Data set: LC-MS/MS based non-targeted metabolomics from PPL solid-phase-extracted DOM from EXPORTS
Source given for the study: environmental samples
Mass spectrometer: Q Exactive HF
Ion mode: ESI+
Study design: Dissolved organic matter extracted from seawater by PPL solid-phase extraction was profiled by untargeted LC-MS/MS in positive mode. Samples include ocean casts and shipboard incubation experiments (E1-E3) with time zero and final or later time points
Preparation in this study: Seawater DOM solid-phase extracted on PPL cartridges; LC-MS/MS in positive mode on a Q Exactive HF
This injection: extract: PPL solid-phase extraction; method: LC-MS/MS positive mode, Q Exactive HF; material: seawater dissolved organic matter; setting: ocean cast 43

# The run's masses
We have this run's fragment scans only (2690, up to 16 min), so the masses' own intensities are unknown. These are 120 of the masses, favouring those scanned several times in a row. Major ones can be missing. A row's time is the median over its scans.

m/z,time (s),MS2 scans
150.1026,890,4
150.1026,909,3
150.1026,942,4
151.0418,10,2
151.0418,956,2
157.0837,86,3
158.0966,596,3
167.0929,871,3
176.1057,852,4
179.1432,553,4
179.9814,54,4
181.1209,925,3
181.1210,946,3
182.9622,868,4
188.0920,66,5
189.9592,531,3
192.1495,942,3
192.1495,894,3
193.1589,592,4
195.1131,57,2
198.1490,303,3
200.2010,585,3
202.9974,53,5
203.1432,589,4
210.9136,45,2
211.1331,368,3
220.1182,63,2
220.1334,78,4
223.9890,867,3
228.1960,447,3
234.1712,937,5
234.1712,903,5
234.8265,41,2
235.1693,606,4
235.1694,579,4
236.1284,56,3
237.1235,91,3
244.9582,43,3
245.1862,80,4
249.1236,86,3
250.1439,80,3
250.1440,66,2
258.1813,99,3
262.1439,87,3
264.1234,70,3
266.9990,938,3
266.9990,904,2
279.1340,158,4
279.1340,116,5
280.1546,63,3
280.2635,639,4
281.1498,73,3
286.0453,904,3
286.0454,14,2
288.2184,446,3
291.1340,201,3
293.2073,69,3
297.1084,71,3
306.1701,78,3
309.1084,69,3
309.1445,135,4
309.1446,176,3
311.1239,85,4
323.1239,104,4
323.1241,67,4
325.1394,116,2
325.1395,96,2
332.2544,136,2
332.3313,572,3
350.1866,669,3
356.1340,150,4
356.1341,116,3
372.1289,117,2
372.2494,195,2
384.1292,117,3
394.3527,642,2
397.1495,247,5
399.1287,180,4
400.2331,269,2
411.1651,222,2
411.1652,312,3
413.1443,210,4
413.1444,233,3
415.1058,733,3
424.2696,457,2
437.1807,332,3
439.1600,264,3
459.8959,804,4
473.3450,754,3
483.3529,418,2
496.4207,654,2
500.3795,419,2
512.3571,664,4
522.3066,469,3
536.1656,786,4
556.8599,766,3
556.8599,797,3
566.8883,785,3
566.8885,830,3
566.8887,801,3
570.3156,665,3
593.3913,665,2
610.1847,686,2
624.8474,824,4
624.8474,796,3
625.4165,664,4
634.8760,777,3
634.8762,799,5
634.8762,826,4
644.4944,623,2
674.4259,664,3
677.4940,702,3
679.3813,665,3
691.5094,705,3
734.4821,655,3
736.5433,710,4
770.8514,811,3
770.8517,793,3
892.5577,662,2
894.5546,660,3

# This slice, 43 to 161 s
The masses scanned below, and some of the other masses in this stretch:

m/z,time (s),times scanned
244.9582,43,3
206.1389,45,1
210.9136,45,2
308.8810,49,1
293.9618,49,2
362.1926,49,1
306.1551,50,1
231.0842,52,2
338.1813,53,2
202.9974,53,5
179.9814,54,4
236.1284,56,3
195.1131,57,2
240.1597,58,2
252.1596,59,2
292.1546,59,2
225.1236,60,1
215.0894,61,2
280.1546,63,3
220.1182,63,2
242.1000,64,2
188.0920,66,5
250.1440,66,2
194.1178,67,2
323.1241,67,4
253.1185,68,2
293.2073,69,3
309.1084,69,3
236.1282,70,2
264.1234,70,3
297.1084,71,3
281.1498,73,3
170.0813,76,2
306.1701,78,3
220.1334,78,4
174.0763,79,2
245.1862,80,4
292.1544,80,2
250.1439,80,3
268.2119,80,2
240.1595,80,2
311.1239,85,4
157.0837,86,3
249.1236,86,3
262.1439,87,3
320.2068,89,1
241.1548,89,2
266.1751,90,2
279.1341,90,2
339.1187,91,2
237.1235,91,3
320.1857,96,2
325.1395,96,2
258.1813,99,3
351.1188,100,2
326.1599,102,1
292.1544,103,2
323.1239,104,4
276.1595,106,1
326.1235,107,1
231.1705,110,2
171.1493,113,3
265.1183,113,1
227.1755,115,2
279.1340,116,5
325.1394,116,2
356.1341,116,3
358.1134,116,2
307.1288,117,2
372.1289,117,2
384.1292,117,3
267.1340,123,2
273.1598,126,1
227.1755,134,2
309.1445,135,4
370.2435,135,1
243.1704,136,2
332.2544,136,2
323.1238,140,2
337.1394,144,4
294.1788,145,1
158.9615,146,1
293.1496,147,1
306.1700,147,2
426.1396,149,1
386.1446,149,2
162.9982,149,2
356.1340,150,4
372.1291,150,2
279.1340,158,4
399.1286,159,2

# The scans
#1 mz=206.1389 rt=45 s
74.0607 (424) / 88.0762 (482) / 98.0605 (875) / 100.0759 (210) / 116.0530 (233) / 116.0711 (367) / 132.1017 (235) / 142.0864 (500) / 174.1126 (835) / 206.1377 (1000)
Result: C9H20NO4+; most likely C9H19NO4 as [M+H]+. No structure assigned. (p = 0.76).
Peak formulas, by exact mass:
m/z 206.1377 C9H20NO4+ precursor
m/z 174.1126 C8H16NO3+ (loss of CH4O)
m/z 142.0864 C7H12NO2+
m/z 132.1017 C6H14NO2+ (loss of C3H6O2)
m/z 116.0711 C5H10NO2+ (loss of C4H10O2)
m/z 100.0759 C5H10NO+
m/z 98.0605 C5H8NO+
m/z 88.0762 C4H10NO+
m/z 74.0607 C3H8NO+
Chance of each structure for C9H19NO4 [M+H]+:
0.17 4-(dimethylamino)-2-methoxy-6-methyloxane-3,5-diol, COC1OC(C)C(O)C(N(C)C)C1O
0.83 something else

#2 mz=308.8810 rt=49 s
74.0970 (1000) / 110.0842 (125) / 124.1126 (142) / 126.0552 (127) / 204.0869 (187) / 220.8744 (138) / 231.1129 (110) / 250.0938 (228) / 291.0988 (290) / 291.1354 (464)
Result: Fragments with one fitting formula: 74.0970 C4H12N+.

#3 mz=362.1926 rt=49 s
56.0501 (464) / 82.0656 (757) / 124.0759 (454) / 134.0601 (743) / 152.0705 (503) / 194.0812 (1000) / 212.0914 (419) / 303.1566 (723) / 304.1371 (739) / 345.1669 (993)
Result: Neutral losses: NH3 to 345.1669. Fragments with one fitting formula: 134.0601 C8H8NO+, 124.0759 C7H10NO+, 82.0656 C5H8N+, 56.0501 C3H6N+.

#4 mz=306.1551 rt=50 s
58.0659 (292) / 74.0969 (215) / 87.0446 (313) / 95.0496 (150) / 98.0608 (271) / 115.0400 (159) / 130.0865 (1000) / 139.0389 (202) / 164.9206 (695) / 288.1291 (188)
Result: Best ion formula, uncertain: C13H24NO7+. (p = 0.68).
Peak formulas, by exact mass:
m/z 139.0389 C7H7O3+
m/z 130.0865 C6H12NO2+
m/z 115.0400 C5H7O3+
m/z 98.0608 C5H8NO+
m/z 95.0496 C6H7O+
m/z 87.0446 C4H7O2+
m/z 74.0969 C4H12N+
m/z 58.0659 C3H8N+
Chance of each structure for C13H23NO7 [M+H]+:
0.25 COCCOC(=O)CCC(=O)OCN(C)CCC(=O)OC
0.08 CC1OCC(O)C(O)C1NC1C=C(CO)C(O)C(O)C1O
0.67 something else

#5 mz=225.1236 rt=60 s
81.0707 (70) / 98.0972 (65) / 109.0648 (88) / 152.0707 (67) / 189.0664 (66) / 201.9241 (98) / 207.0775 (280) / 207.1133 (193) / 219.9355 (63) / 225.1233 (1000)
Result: C11H17N2O3+; most likely C11H16N2O3 as [M+H]+. No structure assigned. (p = 0.89).
Peak formulas, by exact mass:
m/z 225.1233 C11H17N2O3+ precursor
m/z 207.1133 C11H15N2O2+ (loss of H2O)
m/z 152.0707 C8H10NO2+ (loss of C3H7NO)
m/z 109.0648 C7H9O+
m/z 98.0972 C6H12N+
m/z 81.0707 C6H9+
Chance of each structure for C11H16N2O3 [M+H]+:
0.10 Nifenalol, CC(C)NCC(O)c1ccc([N+](=O)[O-])cc1
0.90 something else

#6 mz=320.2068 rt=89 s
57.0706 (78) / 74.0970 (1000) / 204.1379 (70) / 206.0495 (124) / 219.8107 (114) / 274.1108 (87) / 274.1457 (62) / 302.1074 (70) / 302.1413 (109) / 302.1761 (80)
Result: Best ion formula, uncertain: C15H30NO6+. Another ion of the same compound would help confirm this. (p = 0.52).
Peak formulas, by exact mass:
m/z 74.0970 C4H12N+
m/z 57.0706 C4H9+

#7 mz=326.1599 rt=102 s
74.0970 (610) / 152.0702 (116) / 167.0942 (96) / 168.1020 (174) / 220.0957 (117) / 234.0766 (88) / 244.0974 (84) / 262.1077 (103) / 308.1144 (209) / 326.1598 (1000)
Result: Fragments with one fitting formula: 74.0970 C4H12N+.

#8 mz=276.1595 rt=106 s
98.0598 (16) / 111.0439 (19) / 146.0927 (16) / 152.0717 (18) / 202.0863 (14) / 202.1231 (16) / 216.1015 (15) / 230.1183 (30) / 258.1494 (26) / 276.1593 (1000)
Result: Ion formula C16H22NO3+; adduct and structure open. (p = 0.98).
Peak formulas, by exact mass:
m/z 276.1593 C16H22NO3+ precursor
m/z 258.1494 C16H20NO2+ (loss of H2O)
m/z 230.1183 C14H16NO2+ (loss of C2H6O)
m/z 202.1231 C13H16NO+ (loss of C3H6O2)
m/z 202.0863 C12H12NO2+ (loss of C4H10O)
m/z 152.0717 C8H10NO2+
m/z 111.0439 C6H7O2+
m/z 98.0598 C5H8NO+

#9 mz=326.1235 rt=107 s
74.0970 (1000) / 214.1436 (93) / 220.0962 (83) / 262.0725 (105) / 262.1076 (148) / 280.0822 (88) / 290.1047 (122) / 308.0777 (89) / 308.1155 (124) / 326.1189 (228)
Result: C15H20NO7+; most likely C15H19NO7 as [M+H]+. No structure assigned. (p = 0.88).
Peak formulas, by exact mass:
m/z 280.0822 C13H14NO6+ (loss of C2H6O)
m/z 262.1076 C14H16NO4+ (loss of CH2O2 + H2O)
m/z 262.0725 C13H12NO5+
m/z 74.0970 C4H12N+

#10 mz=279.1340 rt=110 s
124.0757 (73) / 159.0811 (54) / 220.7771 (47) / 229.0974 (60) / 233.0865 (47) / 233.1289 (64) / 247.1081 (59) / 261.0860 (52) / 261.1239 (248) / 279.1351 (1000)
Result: Ion formula C14H19N2O4+; adduct and structure open. (p = 0.95).
Peak formulas, by exact mass:
m/z 279.1351 C14H19N2O4+ precursor
m/z 261.1239 C14H17N2O3+ (loss of H2O)
m/z 247.1081 C13H15N2O3+ (loss of CH4O)
m/z 233.1289 C13H17N2O2+ (loss of CH2O2)
m/z 229.0974 C13H13N2O2+
m/z 159.0811 C11H11O+
m/z 124.0757 C7H10NO+

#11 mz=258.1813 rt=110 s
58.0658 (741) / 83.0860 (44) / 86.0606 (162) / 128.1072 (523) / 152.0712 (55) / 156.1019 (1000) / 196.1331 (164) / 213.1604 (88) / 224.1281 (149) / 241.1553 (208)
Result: Ion formula C12H24N3O3+; adduct and structure open. (p = 0.99). Likely class: Carboxylic acids and derivatives.
Peak formulas, by exact mass:
m/z 241.1553 C12H21N2O3+ (loss of NH3)
m/z 213.1604 C11H21N2O2+ (loss of CH3NO)
m/z 196.1331 C11H18NO2+ (loss of CH6N2O)
m/z 156.1019 C8H14NO2+
m/z 128.1072 C7H14NO+
m/z 86.0606 C4H8NO+
m/z 83.0860 C6H11+
m/z 58.0658 C3H8N+

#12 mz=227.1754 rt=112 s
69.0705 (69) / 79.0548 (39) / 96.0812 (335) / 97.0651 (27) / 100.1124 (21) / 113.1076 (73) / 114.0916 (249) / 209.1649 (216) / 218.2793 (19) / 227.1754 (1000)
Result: Ion formula C12H23N2O2+; adduct and structure open. (p = 0.99).
Peak formulas, by exact mass:
m/z 227.1754 C12H23N2O2+ precursor
m/z 209.1649 C12H21N2O+ (loss of H2O)
m/z 114.0916 C6H12NO+
m/z 113.1076 C6H13N2+
m/z 100.1124 C6H14N+
m/z 97.0651 C6H9O+
m/z 96.0812 C6H10N+
m/z 79.0548 C6H7+
m/z 69.0705 C5H9+

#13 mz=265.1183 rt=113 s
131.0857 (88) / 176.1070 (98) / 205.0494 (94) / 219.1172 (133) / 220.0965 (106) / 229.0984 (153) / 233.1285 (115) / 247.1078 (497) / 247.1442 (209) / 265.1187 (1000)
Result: Ion formula C13H17N2O4+; adduct and structure open. (p = 0.99).
Peak formulas, by exact mass:
m/z 265.1187 C13H17N2O4+ precursor
m/z 247.1078 C13H15N2O3+ (loss of H2O)
m/z 229.0984 C13H13N2O2+ (loss of 2 H2O)
m/z 220.0965 C12H14NO3+ (loss of CH3NO)
m/z 205.0494 C11H9O4+ (loss of C2H8N2)
m/z 176.1070 C11H14NO+ (loss of C2H3NO3)
m/z 131.0857 C10H11+

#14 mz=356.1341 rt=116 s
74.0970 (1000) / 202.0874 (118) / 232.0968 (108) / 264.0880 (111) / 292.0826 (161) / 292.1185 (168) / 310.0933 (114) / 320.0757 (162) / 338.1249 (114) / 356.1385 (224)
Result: Ion formula C16H22NO8+; adduct and structure open. (p = 0.94).
Peak formulas, by exact mass:
m/z 356.1385 C16H22NO8+ precursor
m/z 338.1249 C16H20NO7+ (loss of H2O)
m/z 310.0933 C14H16NO7+ (loss of C2H6O)
m/z 292.1185 C15H18NO5+ (loss of CH2O2 + H2O)
m/z 292.0826 C14H14NO6+
m/z 264.0880 C13H14NO5+ (loss of C3H8O3)
m/z 232.0968 C13H14NO3+
m/z 202.0874 C12H12NO2+
m/z 74.0970 C4H12N+

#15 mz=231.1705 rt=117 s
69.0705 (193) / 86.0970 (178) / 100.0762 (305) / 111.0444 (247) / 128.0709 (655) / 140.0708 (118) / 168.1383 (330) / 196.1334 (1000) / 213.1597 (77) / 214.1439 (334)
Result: C11H23N2O3+; most likely C11H22N2O3 as [M+H]+. No structure assigned. (p = 0.88). Likely class: Fatty Acyls.
Peak formulas, by exact mass:
m/z 214.1439 C11H20NO3+ (loss of NH3)
m/z 213.1597 C11H21N2O2+ (loss of H2O)
m/z 196.1334 C11H18NO2+ (loss of H2O + NH3)
m/z 168.1383 C10H18NO+ (loss of CH5NO2)
m/z 128.0709 C6H10NO2+
m/z 111.0444 C6H7O2+
m/z 100.0762 C5H10NO+
m/z 86.0970 C5H12N+
m/z 69.0705 C5H9+

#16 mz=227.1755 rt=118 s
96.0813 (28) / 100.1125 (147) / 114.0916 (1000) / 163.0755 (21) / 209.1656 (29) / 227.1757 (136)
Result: Ion formula C12H23N2O2+; adduct and structure open. (p = 0.99).
Peak formulas, by exact mass:
m/z 227.1757 C12H23N2O2+ precursor
m/z 114.0916 C6H12NO+
m/z 100.1125 C6H14N+

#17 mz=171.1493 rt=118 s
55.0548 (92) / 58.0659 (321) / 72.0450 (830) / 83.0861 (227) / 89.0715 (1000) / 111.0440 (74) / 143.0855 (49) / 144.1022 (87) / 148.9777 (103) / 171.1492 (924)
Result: C9H19N2O+; most likely C9H18N2O as [M+H]+. No structure assigned. (p = 0.95).
Peak formulas, by exact mass:
m/z 171.1492 C9H19N2O+ precursor
m/z 89.0715 C3H9N2O+ (loss of C6H10)
m/z 83.0861 C6H11+ (loss of C3H8N2O)
m/z 72.0450 C3H6NO+ (loss of C6H13N)
m/z 58.0659 C3H8N+
m/z 55.0548 C4H7+
Chance of each structure for C9H18N2O [M+H]+:
0.44 3-Cyclohexyl-1,1-dimethylurea, CN(C)C(=O)NC1CCCCC1
0.56 something else

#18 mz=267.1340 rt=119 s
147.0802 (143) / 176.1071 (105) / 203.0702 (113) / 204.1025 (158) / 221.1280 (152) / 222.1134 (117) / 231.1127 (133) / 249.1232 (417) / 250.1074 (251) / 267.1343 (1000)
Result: Ion formula C13H19N2O4+; adduct and structure open. (p = 0.98).
Peak formulas, by exact mass:
m/z 267.1343 C13H19N2O4+ precursor
m/z 250.1074 C13H16NO4+ (loss of NH3)
m/z 249.1232 C13H17N2O3+ (loss of H2O)
m/z 231.1127 C13H15N2O2+ (loss of 2 H2O)
m/z 222.1134 C12H16NO3+ (loss of CH3NO)
m/z 204.1025 C12H14NO2+ (loss of CH5NO2)
m/z 203.0702 C12H11O3+
m/z 176.1071 C11H14NO+ (loss of C2H5NO3)
m/z 147.0802 C10H11O+

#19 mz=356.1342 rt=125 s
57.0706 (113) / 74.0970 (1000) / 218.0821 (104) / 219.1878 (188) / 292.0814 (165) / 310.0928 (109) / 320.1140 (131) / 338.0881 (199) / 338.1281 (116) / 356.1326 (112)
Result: Ion formula C16H22NO8+; adduct and structure open. (p = 0.94).
Peak formulas, by exact mass:
m/z 356.1326 C16H22NO8+ precursor
m/z 320.1140 C16H18NO6+ (loss of 2 H2O)
m/z 310.0928 C14H16NO7+ (loss of C2H6O)
m/z 218.0821 C12H12NO3+
m/z 74.0970 C4H12N+
m/z 57.0706 C4H9+

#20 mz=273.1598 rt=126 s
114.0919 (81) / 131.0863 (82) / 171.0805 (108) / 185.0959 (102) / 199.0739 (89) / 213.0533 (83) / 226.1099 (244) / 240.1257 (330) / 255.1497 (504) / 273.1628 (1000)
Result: Neutral losses: H2O to 255.1497. Fragments with one fitting formula: 171.0805 C12H11O+, 131.0863 C10H11+, 114.0919 C6H12NO+.

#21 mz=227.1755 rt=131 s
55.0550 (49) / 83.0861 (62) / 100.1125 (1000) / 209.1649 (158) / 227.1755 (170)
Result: Ion formula C12H23N2O2+; adduct and structure open. (p = 1.00).
Peak formulas, by exact mass:
m/z 227.1755 C12H23N2O2+ precursor
m/z 209.1649 C12H21N2O+ (loss of H2O)
m/z 100.1125 C6H14N+
m/z 83.0861 C6H11+
m/z 55.0550 C4H7+

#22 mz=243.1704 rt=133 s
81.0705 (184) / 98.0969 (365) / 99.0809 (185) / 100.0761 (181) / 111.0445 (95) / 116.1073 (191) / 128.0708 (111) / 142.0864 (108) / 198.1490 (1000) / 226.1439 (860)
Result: Ion formula C12H23N2O3+; adduct and structure open. (p = 1.00).
Peak formulas, by exact mass:
m/z 226.1439 C12H20NO3+ (loss of NH3)
m/z 198.1490 C11H20NO2+ (loss of CH3NO)
m/z 142.0864 C7H12NO2+
m/z 128.0708 C6H10NO2+
m/z 116.1073 C6H14NO+
m/z 111.0445 C6H7O2+
m/z 100.0761 C5H10NO+
m/z 99.0809 C6H11O+
m/z 98.0969 C6H12N+
m/z 81.0705 C6H9+

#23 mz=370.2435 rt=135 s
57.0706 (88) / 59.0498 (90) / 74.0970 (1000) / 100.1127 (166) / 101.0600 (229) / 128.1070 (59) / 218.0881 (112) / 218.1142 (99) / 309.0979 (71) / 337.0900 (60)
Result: Best ion formula, uncertain: C16H36NO8+. Another ion of the same compound would help confirm this. (p = 0.69).
Peak formulas, by exact mass:
m/z 128.1070 C7H14NO+
m/z 101.0600 C5H9O2+
m/z 100.1127 C6H14N+
m/z 74.0970 C4H12N+
m/z 59.0498 C3H7O+
m/z 57.0706 C4H9+

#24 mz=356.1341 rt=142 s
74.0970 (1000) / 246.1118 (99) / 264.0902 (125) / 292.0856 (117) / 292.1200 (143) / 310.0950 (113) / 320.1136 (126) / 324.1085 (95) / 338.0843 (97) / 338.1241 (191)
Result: Ion formula C16H22NO8+; adduct and structure open. (p = 0.94).
Peak formulas, by exact mass:
m/z 338.1241 C16H20NO7+ (loss of H2O)
m/z 324.1085 C15H18NO7+ (loss of CH4O)
m/z 320.1136 C16H18NO6+ (loss of 2 H2O)
m/z 74.0970 C4H12N+

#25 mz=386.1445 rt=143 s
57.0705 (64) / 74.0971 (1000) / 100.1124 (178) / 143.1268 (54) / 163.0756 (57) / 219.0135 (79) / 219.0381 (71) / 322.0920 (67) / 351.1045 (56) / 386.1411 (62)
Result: Best ion formula, uncertain: C17H24NO9+. Another ion of the same compound would help confirm this. (p = 0.83).
Peak formulas, by exact mass:
m/z 219.0135 C7H7O8+
m/z 163.0756 C10H11O2+
m/z 100.1124 C6H14N+
m/z 74.0971 C4H12N+
m/z 57.0705 C4H9+

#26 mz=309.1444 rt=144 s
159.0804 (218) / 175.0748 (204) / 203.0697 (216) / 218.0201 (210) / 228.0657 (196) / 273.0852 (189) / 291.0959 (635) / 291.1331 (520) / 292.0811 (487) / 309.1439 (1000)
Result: Ion formula C15H21N2O5+; adduct and structure open. This scan alone may not settle the call. (p = 0.95).
Peak formulas, by exact mass:
m/z 309.1439 C15H21N2O5+ precursor
m/z 228.0657 C13H10NO3+
m/z 159.0804 C11H11O+

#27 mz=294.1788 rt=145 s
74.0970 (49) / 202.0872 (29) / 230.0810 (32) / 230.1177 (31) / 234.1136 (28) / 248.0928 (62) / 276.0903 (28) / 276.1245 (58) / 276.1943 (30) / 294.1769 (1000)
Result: Fragments with one fitting formula: 74.0970 C4H12N+.

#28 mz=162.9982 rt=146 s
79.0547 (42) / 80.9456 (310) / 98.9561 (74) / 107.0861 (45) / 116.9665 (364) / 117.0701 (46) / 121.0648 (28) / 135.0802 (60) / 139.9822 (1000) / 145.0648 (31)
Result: Reads as inorganic or metal-containing ion. This scan alone may not settle the call. (p = 0.78)

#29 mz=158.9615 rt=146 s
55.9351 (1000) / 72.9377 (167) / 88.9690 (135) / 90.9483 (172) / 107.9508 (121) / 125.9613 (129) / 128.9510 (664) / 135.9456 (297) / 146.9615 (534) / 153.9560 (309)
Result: Reads as salt cluster ion. (p = 0.80)

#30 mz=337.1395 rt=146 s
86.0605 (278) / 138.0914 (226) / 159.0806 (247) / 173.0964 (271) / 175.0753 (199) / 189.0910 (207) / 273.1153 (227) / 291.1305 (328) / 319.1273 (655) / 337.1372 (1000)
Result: Fragments with one fitting formula: 159.0806 C11H11O+, 138.0914 C8H12NO+, 86.0605 C4H8NO+.

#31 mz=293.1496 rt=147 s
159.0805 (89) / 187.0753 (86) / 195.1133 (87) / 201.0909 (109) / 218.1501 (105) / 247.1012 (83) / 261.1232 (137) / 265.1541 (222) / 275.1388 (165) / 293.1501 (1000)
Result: Best ion formula, uncertain: C15H21N2O4+. (p = 0.79).
Peak formulas, by exact mass:
m/z 293.1501 C15H21N2O4+ precursor
m/z 201.0909 C13H13O2+ (loss of C2H8N2O2)
m/z 195.1133 C10H15N2O2+ (loss of C5H6O2)
m/z 187.0753 C12H11O2+
m/z 159.0805 C11H11O+

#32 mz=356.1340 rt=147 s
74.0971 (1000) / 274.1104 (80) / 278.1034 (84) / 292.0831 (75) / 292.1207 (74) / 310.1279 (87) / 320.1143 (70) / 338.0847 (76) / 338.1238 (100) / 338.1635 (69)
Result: C16H22NO8+; most likely C16H21NO8 as [M+H]+. No structure assigned. (p = 0.84).
Peak formulas, by exact mass:
m/z 338.1238 C16H20NO7+ (loss of H2O)
m/z 320.1143 C16H18NO6+ (loss of 2 H2O)
m/z 292.0831 C14H14NO6+
m/z 278.1034 C14H16NO5+ (loss of C2H6O3)
m/z 74.0971 C4H12N+

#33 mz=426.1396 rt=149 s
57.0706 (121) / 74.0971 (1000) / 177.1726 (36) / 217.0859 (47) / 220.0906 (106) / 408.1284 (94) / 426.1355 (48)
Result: Best ion formula, uncertain: C19H24NO10+. Another ion of the same compound would help confirm this. (p = 0.84).
Peak formulas, by exact mass:
m/z 217.0859 C13H13O3+
m/z 74.0971 C4H12N+
m/z 57.0706 C4H9+

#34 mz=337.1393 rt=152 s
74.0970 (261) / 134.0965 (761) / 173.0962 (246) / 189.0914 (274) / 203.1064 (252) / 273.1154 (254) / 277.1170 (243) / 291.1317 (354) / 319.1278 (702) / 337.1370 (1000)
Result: Fragments with one fitting formula: 173.0962 C12H13O+, 134.0965 C9H12N+, 74.0970 C4H12N+.

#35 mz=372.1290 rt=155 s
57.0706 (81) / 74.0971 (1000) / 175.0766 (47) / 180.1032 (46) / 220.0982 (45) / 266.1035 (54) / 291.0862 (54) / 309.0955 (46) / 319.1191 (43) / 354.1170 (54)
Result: C16H22NO9+; most likely C16H21NO9 as [M+H]+. No structure assigned. This scan alone may not settle the call. (p = 0.86).
Peak formulas, by exact mass:
m/z 266.1035 C13H16NO5+
m/z 220.0982 C12H14NO3+
m/z 180.1032 C10H14NO2+
m/z 175.0766 C11H11O2+
m/z 74.0971 C4H12N+
m/z 57.0706 C4H9+

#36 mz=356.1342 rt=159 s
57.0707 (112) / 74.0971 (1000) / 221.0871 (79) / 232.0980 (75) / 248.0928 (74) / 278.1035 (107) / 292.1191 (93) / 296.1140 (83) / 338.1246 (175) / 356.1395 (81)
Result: Ion formula C16H22NO8+; adduct and structure open. (p = 0.91).
Peak formulas, by exact mass:
m/z 338.1246 C16H20NO7+ (loss of H2O)
m/z 296.1140 C14H18NO6+ (loss of C2H4O2)
m/z 292.1191 C15H18NO5+ (loss of CH2O2 + H2O)
m/z 278.1035 C14H16NO5+ (loss of C2H6O3)
m/z 248.0928 C13H14NO4+
m/z 232.0980 C13H14NO3+
m/z 74.0971 C4H12N+
m/z 57.0707 C4H9+

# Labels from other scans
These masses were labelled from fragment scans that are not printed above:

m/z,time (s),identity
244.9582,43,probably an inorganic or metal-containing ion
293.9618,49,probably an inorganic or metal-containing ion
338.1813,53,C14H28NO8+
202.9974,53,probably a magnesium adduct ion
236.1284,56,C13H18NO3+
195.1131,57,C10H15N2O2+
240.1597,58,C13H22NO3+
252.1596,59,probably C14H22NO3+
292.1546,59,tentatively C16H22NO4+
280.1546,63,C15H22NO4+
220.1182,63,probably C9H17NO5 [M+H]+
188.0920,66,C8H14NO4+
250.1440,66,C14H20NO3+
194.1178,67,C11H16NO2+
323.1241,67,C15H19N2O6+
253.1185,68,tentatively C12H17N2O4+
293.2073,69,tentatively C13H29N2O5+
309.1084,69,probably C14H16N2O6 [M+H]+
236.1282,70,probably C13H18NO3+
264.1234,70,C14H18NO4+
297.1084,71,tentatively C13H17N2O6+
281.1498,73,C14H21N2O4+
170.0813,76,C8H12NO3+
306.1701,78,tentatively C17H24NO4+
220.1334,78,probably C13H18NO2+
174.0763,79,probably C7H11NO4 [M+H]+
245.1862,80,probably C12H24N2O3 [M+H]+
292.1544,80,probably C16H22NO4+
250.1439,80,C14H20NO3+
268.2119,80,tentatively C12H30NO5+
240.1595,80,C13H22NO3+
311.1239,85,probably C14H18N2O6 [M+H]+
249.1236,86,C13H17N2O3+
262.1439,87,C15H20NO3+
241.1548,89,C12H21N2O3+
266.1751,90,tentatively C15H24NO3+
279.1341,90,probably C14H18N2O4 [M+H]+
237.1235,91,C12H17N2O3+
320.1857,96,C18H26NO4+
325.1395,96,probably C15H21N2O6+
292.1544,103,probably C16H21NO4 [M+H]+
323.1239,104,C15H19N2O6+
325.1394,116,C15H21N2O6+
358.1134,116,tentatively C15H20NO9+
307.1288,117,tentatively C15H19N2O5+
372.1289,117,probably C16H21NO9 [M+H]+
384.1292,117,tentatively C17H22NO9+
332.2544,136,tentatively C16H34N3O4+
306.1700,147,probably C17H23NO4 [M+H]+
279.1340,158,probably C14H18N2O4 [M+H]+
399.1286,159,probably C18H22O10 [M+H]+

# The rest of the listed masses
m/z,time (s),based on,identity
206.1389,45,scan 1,probably C9H19NO4 [M+H]+
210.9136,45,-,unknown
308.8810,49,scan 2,unknown
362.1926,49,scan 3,unknown
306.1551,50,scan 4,tentatively C13H24NO7+
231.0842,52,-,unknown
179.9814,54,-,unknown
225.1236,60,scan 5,probably C11H16N2O3 [M+H]+
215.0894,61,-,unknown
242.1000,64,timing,probably [M+Na]+ of the molecule that gives 220.1182 (C9H17NO5)
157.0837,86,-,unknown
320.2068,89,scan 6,tentatively C15H30NO6+
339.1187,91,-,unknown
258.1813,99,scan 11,C12H24N3O3+
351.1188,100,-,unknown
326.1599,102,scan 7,unknown
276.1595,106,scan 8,C16H22NO3+
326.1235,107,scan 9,probably C15H19NO7 [M+H]+
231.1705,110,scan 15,probably C11H22N2O3 [M+H]+
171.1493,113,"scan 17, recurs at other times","probably C9H18N2O [M+H]+ (perhaps background, or a peak's tail)"
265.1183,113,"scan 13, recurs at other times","C13H17N2O4+ (perhaps background, or a peak's tail)"
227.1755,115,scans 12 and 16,C12H23N2O2+
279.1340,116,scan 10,C14H19N2O4+
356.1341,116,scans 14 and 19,C16H22NO8+
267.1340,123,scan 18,C13H19N2O4+
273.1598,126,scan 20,unknown
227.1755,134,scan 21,C12H23N2O2+
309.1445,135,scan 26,probably C15H21N2O5+
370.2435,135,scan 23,tentatively C16H36NO8+
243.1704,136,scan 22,C12H23N2O3+
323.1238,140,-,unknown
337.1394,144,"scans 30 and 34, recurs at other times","unknown (perhaps background, or a peak's tail)"
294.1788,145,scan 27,unknown
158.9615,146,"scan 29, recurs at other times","probably a salt cluster ion (perhaps background, or a peak's tail)"
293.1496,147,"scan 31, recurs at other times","tentatively C15H21N2O4+ (perhaps background, or a peak's tail)"
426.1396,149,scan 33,tentatively C19H24NO10+
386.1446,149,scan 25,tentatively C17H24NO9+
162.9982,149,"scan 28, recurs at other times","probably an inorganic or metal-containing ion (perhaps background, or a peak's tail)"
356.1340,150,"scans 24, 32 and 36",probably C16H21NO8 [M+H]+
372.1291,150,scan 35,probably C16H21NO9 [M+H]+

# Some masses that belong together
- At 63 s, 2 masses probably come from one molecule, C9H17NO5: 220.1182 [M+H]+ and 242.1000 [M+Na]+.